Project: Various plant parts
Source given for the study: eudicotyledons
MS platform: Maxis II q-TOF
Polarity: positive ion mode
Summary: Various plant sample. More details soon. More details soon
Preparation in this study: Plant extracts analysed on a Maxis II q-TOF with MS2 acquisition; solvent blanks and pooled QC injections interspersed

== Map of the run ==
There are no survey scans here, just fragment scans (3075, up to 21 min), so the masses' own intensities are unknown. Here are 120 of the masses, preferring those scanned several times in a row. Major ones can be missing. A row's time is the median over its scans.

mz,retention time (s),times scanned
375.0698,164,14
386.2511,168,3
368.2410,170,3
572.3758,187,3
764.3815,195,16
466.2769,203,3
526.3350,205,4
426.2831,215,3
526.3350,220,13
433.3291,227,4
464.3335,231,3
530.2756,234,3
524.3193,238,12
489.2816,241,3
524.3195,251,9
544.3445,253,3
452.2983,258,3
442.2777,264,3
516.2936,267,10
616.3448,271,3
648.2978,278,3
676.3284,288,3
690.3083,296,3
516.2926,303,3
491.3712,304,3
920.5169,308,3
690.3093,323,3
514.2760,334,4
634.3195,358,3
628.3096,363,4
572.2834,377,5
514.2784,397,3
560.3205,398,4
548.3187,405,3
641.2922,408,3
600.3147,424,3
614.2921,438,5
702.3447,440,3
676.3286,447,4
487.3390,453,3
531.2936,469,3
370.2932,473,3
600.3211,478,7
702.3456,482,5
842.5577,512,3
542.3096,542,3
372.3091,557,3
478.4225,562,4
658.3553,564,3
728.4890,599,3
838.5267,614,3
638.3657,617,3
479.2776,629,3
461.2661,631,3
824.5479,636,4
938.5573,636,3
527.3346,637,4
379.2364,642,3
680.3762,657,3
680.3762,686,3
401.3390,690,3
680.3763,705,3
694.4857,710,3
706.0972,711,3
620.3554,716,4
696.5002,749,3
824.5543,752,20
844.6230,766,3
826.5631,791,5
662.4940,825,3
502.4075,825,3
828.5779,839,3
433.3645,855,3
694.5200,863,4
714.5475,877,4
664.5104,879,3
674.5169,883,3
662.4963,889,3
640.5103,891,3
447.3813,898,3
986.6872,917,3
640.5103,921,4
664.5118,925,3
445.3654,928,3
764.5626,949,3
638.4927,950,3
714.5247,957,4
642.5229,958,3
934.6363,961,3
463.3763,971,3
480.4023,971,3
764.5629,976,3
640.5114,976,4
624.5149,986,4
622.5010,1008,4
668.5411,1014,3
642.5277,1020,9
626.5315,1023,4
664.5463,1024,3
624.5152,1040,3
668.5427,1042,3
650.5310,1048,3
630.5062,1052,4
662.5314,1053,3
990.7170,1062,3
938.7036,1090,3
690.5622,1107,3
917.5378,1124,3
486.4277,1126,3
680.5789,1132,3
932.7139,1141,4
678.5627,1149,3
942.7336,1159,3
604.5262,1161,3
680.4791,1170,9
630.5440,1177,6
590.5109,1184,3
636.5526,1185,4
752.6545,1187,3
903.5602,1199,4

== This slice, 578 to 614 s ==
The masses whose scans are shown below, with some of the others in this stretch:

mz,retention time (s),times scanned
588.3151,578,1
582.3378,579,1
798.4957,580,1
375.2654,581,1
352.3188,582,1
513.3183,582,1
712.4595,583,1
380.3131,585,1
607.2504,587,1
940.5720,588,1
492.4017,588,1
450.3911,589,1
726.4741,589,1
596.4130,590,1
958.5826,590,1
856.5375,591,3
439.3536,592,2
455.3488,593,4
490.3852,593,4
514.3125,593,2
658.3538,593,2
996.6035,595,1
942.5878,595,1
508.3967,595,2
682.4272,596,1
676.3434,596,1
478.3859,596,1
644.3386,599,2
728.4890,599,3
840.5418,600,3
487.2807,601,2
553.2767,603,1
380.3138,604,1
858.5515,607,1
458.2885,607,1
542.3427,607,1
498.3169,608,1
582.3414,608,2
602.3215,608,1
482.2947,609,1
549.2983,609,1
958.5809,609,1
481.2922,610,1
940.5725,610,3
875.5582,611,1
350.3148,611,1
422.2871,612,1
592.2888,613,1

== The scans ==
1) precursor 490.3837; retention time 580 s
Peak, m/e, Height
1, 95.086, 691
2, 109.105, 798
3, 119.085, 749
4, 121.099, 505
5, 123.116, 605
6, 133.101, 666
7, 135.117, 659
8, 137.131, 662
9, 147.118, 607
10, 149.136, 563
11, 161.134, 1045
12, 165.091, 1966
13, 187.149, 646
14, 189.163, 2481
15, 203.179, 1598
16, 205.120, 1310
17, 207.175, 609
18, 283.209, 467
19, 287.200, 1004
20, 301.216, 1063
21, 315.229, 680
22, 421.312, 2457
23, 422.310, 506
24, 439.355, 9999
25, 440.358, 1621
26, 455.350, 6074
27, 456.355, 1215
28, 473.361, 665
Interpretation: Likely formula C30H48O4 ([M+NH4]+, ion C30H52NO4+).

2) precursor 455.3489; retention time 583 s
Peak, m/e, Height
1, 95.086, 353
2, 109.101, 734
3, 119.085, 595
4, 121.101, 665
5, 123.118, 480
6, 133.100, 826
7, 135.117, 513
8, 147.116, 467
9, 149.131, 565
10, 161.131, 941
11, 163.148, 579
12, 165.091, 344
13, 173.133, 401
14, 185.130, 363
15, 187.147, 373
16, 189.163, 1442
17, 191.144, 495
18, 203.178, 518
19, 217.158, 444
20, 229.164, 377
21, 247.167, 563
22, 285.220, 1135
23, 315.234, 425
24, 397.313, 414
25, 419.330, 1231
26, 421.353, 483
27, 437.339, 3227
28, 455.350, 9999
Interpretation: The ion is C30H47O3+.
Peak formulas, by exact mass: 455.350 C30H47O3+ (precursor); 437.339 C30H45O2+ loss of H2O; 419.330 C30H43O+ loss of 2 H2O; 285.220 C20H29O+; 247.167 C16H23O2+; 217.158 C15H21O+; 203.178 C15H23+; 191.144 C13H19O+; 189.163 C14H21+; 187.147 C14H19+; 173.133 C13H17+; 165.091 C10H13O2+; 163.148 C12H19+; 119.085 C9H11+; 109.101 C8H13+; 95.086 C7H11+

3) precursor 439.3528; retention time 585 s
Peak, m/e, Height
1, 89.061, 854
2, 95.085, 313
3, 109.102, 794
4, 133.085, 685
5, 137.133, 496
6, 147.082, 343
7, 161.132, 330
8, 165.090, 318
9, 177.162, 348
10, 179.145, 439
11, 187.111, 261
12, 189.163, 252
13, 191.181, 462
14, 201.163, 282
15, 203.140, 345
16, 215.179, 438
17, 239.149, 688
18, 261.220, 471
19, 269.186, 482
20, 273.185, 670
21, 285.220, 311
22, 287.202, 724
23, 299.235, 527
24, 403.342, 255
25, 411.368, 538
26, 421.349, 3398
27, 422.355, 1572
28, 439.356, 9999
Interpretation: Best ion formula, uncertain: C30H47O2+.

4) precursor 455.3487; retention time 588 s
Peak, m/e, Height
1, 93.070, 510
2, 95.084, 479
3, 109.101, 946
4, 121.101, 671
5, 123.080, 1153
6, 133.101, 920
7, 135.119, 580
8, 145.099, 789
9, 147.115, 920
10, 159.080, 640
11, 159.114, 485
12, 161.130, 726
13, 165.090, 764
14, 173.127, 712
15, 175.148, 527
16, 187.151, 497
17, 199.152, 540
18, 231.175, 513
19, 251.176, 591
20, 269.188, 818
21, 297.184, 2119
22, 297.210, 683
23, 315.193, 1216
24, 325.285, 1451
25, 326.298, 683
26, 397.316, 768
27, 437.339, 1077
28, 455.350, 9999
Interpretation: The ion is C30H47O3+.

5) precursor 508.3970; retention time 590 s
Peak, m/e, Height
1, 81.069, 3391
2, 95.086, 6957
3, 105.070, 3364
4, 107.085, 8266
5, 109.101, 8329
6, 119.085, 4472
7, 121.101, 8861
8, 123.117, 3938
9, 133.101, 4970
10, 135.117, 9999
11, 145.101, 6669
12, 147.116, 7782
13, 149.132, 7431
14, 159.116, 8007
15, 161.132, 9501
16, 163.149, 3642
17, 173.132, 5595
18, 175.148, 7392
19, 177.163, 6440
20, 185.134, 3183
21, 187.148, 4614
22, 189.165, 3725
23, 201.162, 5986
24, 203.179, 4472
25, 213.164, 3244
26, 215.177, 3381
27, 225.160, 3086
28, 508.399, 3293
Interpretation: The ion is C30H54NO5+.
Peak formulas, by exact mass: 508.399 C30H54NO5+ (precursor); 213.164 C16H21+; 203.179 C15H23+; 201.162 C15H21+; 187.148 C14H19+; 177.163 C13H21+; 175.148 C13H19+; 173.132 C13H17+; 149.132 C11H17+; 123.117 C9H15+; 119.085 C9H11+; 109.101 C8H13+; 107.085 C8H11+; 105.070 C8H9+; 95.086 C7H11+; 81.069 C6H9+

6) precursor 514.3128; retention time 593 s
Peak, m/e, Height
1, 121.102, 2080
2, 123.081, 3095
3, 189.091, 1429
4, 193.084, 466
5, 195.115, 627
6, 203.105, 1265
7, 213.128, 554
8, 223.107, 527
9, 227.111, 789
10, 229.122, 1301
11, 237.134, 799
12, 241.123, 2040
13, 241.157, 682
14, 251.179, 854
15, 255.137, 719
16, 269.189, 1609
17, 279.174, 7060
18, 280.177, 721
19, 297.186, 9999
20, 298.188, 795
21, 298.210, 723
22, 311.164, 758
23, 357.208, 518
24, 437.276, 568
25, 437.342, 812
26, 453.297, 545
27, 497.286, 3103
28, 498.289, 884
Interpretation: Likely formula C30H40O6 ([M+NH4]+, ion C30H44NO6+).
Peak formulas, by exact mass: 497.286 C30H41O6+ loss of NH3; 453.297 C29H41O4+ loss of CH3NO2; 311.164 C20H23O3+; 297.186 C20H25O2+; 279.174 C20H23O+; 269.189 C19H25O+; 255.137 C17H19O2+; 251.179 C19H23+; 241.157 C17H21O+; 241.123 C16H17O2+; 237.134 C10H21O6+; 229.122 C15H17O2+; 213.128 C15H17O+; 203.105 C13H15O2+; 189.091 C12H13O2+; 123.081 C8H11O+

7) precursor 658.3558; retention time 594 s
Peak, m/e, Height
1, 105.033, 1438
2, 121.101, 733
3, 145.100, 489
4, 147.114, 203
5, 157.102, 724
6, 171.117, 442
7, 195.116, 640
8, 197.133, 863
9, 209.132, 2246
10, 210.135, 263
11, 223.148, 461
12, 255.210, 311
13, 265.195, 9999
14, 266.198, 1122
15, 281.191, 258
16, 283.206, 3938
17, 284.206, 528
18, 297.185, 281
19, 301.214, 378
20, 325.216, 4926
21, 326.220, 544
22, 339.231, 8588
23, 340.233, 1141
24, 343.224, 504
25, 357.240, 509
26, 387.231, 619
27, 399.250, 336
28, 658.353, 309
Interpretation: Likely formula C36H48O10 ([M+NH4]+, ion C36H52NO10+).
Peak formulas, by exact mass: 658.353 C36H52NO10+ (precursor); 387.231 C27H31O2+; 357.240 C23H33O3+; 343.224 C22H31O3+; 339.231 C23H31O2+; 325.216 C22H29O2+; 283.206 C20H27O+; 265.195 C20H25+; 223.148 C17H19+; 209.132 C16H17+; 197.133 C15H17+; 195.116 C15H15+; 171.117 C13H15+; 105.033 C7H5O+

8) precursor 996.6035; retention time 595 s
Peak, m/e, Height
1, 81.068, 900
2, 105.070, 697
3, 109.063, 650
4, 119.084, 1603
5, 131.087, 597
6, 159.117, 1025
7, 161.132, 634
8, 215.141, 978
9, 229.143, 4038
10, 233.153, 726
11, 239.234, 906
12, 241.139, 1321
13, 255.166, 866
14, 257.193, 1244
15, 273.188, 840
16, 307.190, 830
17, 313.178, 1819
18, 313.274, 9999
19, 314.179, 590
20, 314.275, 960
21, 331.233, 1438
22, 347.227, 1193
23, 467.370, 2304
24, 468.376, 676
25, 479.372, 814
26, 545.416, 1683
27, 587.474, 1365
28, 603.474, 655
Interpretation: Small ions: 119.084 C9H11+, 105.070 C8H9+. No confident formula. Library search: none.

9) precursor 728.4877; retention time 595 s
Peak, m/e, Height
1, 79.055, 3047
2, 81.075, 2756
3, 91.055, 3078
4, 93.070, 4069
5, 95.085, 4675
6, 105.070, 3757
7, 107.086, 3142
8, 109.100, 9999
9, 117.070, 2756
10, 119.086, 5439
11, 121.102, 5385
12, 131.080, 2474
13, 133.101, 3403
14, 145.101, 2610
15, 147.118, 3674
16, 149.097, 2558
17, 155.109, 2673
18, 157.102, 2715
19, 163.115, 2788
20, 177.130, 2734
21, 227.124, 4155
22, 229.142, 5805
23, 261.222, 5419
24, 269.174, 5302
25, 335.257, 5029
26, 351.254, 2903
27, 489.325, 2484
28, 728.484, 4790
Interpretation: Best ion formula, uncertain: C39H70NO11+. A better scan would help confirm this.
Peak formulas, by exact mass: 728.484 C39H70NO11+ (precursor); 351.254 C21H35O4+; 335.257 C21H35O3+; 269.174 C15H25O4+; 261.222 C18H29O+; 229.142 C12H21O4+; 157.102 C12H13+; 119.086 C9H11+; 117.070 C9H9+; 109.100 C8H13+; 107.086 C8H11+; 105.070 C8H9+; 95.085 C7H11+; 93.070 C7H9+; 91.055 C7H7+; 79.055 C6H7+

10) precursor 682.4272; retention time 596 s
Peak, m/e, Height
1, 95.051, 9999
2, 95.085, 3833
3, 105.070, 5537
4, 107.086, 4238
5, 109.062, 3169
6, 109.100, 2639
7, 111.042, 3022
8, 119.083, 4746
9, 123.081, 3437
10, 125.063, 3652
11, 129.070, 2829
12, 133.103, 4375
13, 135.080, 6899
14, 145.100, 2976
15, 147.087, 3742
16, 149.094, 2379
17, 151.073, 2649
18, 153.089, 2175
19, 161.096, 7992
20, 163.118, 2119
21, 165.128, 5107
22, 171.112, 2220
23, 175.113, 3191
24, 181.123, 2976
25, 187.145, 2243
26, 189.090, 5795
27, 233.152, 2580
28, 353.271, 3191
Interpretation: Small ions: 135.080 C9H11O+, 129.070 C10H9+, 123.081 C8H11O+, 107.086 C8H11+, 105.070 C8H9+, 95.085 C7H11+. No confident formula. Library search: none.

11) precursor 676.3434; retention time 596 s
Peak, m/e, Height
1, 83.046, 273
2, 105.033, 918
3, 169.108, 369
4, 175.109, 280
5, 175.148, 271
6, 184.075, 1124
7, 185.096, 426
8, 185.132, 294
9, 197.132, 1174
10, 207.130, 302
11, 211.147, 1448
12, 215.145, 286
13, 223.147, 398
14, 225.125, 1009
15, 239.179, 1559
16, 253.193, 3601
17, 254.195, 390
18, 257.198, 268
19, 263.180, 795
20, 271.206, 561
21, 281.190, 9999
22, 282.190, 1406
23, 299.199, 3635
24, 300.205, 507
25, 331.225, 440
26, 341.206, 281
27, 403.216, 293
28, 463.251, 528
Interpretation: Likely formula C39H46O9 ([M+NH4]+, ion C39H50NO9+). Likely class: Prenol lipids. A better scan would help confirm this.
Peak formulas, by exact mass: 331.225 C21H31O3+; 299.199 C20H27O2+; 282.190 C12H28NO6+; 281.190 C20H25O+; 271.206 C19H27O+; 263.180 C20H23+; 253.193 C19H25+; 239.179 C18H23+; 211.147 C16H19+; 197.132 C15H17+; 185.096 C13H13O+; 184.075 C12H10NO+; 105.033 C7H5O+

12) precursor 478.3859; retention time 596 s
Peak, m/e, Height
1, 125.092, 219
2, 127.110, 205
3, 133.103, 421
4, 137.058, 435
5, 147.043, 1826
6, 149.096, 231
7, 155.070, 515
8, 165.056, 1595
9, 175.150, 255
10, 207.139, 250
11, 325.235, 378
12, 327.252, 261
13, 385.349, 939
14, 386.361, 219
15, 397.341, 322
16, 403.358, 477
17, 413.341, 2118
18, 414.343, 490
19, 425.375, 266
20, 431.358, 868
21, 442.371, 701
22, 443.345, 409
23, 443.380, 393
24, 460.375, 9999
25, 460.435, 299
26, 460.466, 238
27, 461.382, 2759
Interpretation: Best ion formula, uncertain: C29H52NO4+.
Peak formulas, by exact mass: 461.382 C29H51NO3+•; 460.375 C29H50NO3+ loss of H2O; 413.341 C28H45O2+; 403.358 C27H47O2+ loss of C2H5NO2; 155.070 C8H11O3+; 147.043 C9H7O2+

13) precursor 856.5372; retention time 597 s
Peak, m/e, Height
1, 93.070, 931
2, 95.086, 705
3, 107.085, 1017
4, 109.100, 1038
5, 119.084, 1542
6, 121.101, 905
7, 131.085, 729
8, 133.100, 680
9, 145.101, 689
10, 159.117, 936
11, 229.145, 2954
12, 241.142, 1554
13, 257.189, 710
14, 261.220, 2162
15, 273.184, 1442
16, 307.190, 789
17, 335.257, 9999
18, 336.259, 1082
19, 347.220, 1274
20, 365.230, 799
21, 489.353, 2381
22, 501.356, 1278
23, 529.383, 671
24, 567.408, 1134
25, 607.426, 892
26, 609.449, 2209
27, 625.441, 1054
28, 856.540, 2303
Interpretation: Small ions: 131.085 C10H11+, 109.100 C8H13+, 107.085 C8H11+, 95.086 C7H11+, 93.070 C7H9+. No confident formula. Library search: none.

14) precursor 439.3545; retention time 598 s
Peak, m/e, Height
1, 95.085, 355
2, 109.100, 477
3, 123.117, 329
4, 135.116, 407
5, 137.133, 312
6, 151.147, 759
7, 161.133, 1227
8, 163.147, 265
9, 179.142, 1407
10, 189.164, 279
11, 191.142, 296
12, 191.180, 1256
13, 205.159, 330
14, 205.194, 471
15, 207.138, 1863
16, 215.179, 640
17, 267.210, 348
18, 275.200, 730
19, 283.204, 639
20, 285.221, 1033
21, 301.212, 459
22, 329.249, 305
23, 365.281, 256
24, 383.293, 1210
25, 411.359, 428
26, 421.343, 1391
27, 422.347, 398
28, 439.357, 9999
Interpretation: The ion is C30H47O2+.
Peak formulas, by exact mass: 439.357 C30H47O2+ (precursor); 421.343 C30H45O+ loss of H2O; 411.359 C29H47O+ loss of CO; 383.293 C26H39O2+ loss of C4H8; 365.281 C26H37O+ loss of C4H10O; 285.221 C20H29O+; 283.204 C20H27O+; 275.200 C18H27O2+; 267.210 C20H27+; 215.179 C16H23+; 207.138 C13H19O2+; 205.194 C15H25+; 191.142 C13H19O+; 189.164 C14H21+; 179.142 C12H19O+; 163.147 C12H19+; 151.147 C11H19+; 137.133 C10H17+; 123.117 C9H15+; 109.100 C8H13+; 95.085 C7H11+

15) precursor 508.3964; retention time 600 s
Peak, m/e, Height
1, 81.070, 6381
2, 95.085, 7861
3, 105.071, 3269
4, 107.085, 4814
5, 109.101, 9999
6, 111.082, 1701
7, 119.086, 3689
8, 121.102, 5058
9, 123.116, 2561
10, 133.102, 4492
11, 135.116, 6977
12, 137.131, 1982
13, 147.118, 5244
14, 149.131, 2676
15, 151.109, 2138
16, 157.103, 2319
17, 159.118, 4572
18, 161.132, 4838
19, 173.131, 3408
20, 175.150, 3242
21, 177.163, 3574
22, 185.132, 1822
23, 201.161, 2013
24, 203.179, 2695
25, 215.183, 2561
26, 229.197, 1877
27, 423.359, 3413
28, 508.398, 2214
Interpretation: Likely formula C30H50O5 ([M+NH4]+, ion C30H54NO5+).
Peak formulas, by exact mass: 508.398 C30H54NO5+ (precursor); 203.179 C15H23+; 185.132 C14H17+; 177.163 C13H21+; 173.131 C13H17+; 149.131 C11H17+; 123.116 C9H15+; 119.086 C9H11+; 109.101 C8H13+; 107.085 C8H11+; 95.085 C7H11+; 81.070 C6H9+

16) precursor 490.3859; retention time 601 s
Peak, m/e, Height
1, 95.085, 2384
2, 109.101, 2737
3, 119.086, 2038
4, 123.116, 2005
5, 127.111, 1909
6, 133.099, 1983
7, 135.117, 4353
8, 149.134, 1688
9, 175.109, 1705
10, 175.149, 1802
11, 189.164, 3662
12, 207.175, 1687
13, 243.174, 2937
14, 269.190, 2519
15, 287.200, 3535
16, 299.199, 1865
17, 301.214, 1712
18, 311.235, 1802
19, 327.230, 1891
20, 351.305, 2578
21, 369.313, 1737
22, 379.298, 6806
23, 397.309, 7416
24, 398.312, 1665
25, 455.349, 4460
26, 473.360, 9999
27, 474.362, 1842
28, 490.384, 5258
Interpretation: The ion is C30H52NO4+.
Peak formulas, by exact mass: 490.384 C30H52NO4+ (precursor); 473.360 C30H49O4+ loss of NH3; 455.349 C30H47O3+ loss of H2O + NH3; 397.309 C27H41O2+; 379.298 C27H39O+; 369.313 C26H41O+; 301.214 C20H29O2+; 287.200 C19H27O2+; 269.190 C19H25O+; 243.174 C17H23O+; 207.175 C14H23O+; 189.164 C14H21+; 175.149 C13H19+; 127.111 C8H15O+; 123.116 C9H15+; 119.086 C9H11+; 109.101 C8H13+; 95.085 C7H11+

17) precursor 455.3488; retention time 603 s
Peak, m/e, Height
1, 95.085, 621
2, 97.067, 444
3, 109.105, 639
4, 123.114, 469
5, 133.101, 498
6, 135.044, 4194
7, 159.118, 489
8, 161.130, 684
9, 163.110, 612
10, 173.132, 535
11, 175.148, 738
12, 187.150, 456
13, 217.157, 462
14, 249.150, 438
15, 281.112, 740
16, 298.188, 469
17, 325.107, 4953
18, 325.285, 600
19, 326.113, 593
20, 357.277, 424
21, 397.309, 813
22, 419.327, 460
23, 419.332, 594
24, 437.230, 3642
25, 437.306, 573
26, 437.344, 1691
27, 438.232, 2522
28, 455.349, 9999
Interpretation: Best ion formula, uncertain: C30H47O3+.

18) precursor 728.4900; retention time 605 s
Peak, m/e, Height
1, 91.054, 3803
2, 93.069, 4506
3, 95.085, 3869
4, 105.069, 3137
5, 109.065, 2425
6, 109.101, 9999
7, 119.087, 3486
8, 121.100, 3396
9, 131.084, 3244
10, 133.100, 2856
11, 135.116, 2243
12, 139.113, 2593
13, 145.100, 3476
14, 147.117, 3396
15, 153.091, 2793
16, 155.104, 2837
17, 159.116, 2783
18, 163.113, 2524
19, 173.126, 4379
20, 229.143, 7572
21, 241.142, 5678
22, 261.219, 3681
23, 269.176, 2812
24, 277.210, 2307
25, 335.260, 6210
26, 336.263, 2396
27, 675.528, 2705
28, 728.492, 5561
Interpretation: Best ion formula, uncertain: C39H70NO11+. A better scan would help confirm this.
Peak formulas, by exact mass: 728.492 C39H70NO11+ (precursor); 335.260 C24H33N+•; 269.176 C18H23NO+•; 261.219 C18H29O+; 241.142 C13H21O4+; 229.143 C12H21O4+; 153.091 C9H13O2+; 109.101 C8H13+; 109.065 C7H9O+; 105.069 C8H9+; 95.085 C7H11+; 93.069 C7H9+; 91.054 C7H7+

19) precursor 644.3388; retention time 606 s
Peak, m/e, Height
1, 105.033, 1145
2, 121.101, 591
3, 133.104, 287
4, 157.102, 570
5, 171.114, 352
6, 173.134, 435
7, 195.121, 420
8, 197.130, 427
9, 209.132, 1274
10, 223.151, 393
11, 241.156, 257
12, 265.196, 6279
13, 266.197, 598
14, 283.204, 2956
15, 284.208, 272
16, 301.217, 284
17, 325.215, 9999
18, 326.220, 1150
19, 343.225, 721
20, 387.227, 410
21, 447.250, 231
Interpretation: Likely formula C35H46O10 ([M+NH4]+, ion C35H50NO10+).
Peak formulas, by exact mass: 343.225 C22H31O3+; 325.215 C22H29O2+; 283.204 C20H27O+; 265.196 C20H25+; 209.132 C16H17+; 195.121 C8H19O5+; 105.033 C7H5O+

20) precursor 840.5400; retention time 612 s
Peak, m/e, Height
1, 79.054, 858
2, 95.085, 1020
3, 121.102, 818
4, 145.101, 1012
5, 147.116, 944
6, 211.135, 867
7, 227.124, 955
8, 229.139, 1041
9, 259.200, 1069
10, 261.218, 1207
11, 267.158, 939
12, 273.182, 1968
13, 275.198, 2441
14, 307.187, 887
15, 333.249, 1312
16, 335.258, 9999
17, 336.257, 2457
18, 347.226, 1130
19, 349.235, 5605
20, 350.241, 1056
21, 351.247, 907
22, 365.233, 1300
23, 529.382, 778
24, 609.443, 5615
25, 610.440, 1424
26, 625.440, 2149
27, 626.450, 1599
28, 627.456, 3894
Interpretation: Small ions: 95.085 C7H11+, 79.054 C6H7+. No confident formula. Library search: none.

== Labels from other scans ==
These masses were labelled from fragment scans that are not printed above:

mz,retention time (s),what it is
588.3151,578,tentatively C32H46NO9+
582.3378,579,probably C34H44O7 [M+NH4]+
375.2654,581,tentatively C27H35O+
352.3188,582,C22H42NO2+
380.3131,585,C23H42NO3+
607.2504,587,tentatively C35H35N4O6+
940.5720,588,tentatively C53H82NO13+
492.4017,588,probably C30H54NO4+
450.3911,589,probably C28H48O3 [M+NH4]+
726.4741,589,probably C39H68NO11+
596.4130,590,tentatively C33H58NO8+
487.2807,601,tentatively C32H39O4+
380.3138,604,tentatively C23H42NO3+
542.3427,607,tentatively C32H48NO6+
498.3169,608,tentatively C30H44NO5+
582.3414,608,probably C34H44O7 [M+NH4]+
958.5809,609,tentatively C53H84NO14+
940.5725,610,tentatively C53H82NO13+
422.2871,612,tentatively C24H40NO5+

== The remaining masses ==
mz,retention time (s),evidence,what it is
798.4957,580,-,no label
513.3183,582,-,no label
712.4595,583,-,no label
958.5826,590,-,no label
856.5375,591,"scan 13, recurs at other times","no label (perhaps background, or a peak's tail)"
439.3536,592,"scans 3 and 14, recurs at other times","tentatively C30H47O2+ (perhaps background, or a peak's tail)"
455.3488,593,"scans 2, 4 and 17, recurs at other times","C30H47O3+ (perhaps background, or a peak's tail)"
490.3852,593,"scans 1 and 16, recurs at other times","probably C30H48O4 [M+NH4]+ (perhaps background, or a peak's tail)"
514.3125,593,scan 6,probably C30H40O6 [M+NH4]+
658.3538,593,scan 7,probably C36H48O10 [M+NH4]+
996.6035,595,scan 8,no label
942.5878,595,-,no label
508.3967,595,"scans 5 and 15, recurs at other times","probably C30H50O5 [M+NH4]+ (perhaps background, or a peak's tail)"
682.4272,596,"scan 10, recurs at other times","no label (perhaps background, or a peak's tail)"
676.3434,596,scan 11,probably C39H46O9 [M+NH4]+
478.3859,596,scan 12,tentatively C29H52NO4+
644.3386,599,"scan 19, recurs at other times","probably C35H46O10 [M+NH4]+ (perhaps background, or a peak's tail)"
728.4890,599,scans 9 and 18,tentatively C39H70NO11+
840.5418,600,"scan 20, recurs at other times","no label (perhaps background, or a peak's tail)"
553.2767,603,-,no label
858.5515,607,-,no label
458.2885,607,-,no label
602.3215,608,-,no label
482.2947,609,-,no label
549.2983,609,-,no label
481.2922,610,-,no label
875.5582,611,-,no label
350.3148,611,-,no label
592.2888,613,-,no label